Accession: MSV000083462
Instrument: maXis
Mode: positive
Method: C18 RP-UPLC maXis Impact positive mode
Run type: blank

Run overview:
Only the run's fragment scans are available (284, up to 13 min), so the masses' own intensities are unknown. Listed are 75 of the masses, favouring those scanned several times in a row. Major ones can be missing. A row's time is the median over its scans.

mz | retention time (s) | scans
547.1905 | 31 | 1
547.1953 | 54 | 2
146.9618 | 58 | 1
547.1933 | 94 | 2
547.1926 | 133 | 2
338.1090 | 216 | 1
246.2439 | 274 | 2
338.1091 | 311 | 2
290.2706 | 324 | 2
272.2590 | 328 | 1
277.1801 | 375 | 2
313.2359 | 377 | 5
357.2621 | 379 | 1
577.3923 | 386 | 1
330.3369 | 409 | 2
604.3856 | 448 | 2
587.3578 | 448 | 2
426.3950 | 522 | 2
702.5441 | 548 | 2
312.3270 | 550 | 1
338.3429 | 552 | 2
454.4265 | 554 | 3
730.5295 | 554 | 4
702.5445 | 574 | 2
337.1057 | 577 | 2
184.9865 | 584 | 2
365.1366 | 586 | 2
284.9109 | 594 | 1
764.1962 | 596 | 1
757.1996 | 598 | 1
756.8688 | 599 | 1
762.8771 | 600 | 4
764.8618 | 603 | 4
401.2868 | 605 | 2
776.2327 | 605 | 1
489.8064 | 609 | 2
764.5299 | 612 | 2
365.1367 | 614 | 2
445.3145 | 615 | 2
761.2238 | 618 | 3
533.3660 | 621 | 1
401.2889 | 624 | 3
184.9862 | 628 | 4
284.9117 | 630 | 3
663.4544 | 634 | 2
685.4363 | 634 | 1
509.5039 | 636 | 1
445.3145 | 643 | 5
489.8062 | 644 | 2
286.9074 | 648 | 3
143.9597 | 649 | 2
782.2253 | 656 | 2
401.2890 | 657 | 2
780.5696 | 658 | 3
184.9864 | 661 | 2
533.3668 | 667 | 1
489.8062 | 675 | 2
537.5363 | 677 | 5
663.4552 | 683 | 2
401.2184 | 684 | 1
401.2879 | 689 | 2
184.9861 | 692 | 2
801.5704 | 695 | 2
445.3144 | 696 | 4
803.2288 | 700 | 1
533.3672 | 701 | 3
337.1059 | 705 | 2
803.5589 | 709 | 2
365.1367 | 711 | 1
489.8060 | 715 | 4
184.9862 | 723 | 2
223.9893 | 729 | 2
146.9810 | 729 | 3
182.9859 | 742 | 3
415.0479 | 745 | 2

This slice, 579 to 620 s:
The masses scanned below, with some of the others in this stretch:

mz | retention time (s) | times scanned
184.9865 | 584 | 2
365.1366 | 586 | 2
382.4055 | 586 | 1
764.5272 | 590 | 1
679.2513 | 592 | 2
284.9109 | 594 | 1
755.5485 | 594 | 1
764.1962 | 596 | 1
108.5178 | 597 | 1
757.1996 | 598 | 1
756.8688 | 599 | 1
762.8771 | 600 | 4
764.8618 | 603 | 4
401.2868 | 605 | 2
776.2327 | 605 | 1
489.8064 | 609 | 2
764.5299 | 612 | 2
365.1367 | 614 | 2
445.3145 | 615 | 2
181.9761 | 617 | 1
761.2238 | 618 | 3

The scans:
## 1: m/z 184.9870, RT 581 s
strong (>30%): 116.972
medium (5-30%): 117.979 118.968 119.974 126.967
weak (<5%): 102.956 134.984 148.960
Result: Likely inorganic or metal-containing ion. Confidence 0.80.

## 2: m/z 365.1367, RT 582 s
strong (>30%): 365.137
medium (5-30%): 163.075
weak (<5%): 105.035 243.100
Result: Tentatively Di(propylene glycol) dibenzoate, CC(COCC(C)OC(=O)c1ccccc1)OC(=O)c1ccccc1 (C20H22O5, [M+Na]+). Confidence 0.51.
Fragment ions: 105.035 = C7H5O+; 163.075 = C10H11O2+; 365.137 = precursor
Ranked candidates for C20H22O5 [M+Na]+: 0.51 Di(propylene glycol) dibenzoate, CC(COCC(C)OC(=O)c1ccccc1)OC(=O)c1ccccc1; 0.49 something else

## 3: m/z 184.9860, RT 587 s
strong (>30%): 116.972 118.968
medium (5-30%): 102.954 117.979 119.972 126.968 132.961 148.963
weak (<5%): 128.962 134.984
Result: Likely inorganic or metal-containing ion. Confidence 0.80.

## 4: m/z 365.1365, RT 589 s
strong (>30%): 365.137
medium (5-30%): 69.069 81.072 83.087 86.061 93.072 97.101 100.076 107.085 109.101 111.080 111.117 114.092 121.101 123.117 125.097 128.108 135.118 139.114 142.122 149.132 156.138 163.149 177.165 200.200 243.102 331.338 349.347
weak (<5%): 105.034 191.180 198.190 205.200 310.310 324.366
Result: Ion formula probably C20H22NaO5+. A better scan would help confirm this. Confidence 0.78.
Fragment ions: 69.069 = C5H9+; 81.072 = C6H9+; 83.087 = C6H11+; 97.101 = C7H13+; 105.034 = C7H5O+; 109.101 = C8H13+; 111.080 = C7H11O+; 111.117 = C8H15+; 121.101 = C9H13+; 123.117 = C9H15+; 125.097 = C8H13O+; 135.118 = C10H15+; 149.132 = C11H17+; 163.149 = C12H19+; 365.137 = precursor

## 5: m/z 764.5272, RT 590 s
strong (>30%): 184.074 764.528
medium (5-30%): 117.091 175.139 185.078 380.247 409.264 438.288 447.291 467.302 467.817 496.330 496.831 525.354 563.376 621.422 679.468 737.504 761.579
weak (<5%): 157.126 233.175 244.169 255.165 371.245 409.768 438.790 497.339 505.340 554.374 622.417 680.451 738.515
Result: Ion formula probably C43H75NO8P+. Confidence 0.75.
Fragment ions: 117.091 = C6H13O2+; 184.074 = C5H15NO4P+; 233.175 = C12H25O4+; 244.169 = C16H22NO+; 447.291 = C23H44O6P+; 497.339 = C28H50O5P+; 563.376 = C29H56O8P+; 622.417 = C35H61NO6P+; 679.468 = C39H68O7P+ (C4H7NO lost); 680.451 = C41H63NO5P+; 738.515 = C41H73NO8P+ (C2H2 lost); 764.528 = precursor

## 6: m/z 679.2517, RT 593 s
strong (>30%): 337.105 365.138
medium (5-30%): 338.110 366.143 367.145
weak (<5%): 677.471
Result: Ranked ion formulas (unconfirmed): C40H39O10+, score 0.16.

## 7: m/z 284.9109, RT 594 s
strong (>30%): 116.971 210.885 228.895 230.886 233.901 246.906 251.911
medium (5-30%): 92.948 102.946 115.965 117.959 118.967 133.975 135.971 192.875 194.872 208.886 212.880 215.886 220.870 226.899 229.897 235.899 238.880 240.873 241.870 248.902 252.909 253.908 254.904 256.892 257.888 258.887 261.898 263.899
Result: Likely inorganic or metal-containing ion. Confidence 0.80.

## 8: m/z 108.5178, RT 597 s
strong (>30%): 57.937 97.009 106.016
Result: Likely inorganic or metal-containing ion. A better scan would help confirm this. Confidence 0.76.

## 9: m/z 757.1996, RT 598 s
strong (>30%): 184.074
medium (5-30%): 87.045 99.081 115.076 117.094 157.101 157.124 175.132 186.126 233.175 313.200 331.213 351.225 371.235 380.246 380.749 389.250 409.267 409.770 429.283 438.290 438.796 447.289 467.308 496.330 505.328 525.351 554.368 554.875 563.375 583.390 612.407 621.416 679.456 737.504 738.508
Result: Fragments with one fitting formula: 157.124 C9H17O2+, 87.045 C4H7O2+.

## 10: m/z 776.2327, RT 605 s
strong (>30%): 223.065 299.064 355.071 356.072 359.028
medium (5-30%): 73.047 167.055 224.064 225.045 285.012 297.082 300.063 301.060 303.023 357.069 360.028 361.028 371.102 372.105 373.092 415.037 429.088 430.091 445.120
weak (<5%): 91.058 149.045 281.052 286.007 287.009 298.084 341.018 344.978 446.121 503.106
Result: Likely siloxane background ion. Confidence 0.95.

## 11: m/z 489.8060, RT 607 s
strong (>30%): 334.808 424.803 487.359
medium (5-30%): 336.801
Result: Likely inorganic or metal-containing ion. A better scan would help confirm this. Confidence 0.78.

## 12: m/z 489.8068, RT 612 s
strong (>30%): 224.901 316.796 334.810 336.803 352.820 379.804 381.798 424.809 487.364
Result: Likely inorganic or metal-containing ion. Confidence 0.80.

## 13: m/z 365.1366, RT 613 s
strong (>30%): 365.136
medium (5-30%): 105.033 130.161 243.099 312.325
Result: Ion formula probably C20H22NaO5+.

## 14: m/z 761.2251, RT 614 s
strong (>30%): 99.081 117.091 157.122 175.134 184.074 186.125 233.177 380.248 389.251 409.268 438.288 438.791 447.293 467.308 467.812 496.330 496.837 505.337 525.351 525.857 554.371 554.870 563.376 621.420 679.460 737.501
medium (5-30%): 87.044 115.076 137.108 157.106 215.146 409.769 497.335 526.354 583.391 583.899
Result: Fragments with one fitting formula: 137.108 C8H13N2+, 87.044 C4H7O2+.

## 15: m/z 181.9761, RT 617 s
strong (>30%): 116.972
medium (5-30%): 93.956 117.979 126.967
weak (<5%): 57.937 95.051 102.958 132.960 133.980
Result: Likely inorganic or metal-containing ion. Confidence 0.80.

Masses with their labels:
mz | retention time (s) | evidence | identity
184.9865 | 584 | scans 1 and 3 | probably an inorganic or metal-containing ion
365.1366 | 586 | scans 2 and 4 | tentatively Di(propylene glycol) dibenzoate, C20H22O5 [M+Na]+, usually a lab contaminant
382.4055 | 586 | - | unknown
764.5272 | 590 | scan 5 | tentatively C43H75NO8P+
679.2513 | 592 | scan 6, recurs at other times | unknown (perhaps background, or a peak's tail)
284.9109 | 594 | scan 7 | probably an inorganic or metal-containing ion
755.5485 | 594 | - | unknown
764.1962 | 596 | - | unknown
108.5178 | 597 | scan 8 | probably an inorganic or metal-containing ion
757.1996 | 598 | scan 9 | unknown
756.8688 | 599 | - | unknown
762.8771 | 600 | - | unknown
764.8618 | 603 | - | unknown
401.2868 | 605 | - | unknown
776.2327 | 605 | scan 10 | probably a siloxane background ion
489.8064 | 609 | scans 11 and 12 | probably an inorganic or metal-containing ion
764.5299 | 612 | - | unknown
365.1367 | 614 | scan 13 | tentatively C20H22NaO5+
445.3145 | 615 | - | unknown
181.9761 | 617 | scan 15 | probably an inorganic or metal-containing ion
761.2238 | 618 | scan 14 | unknown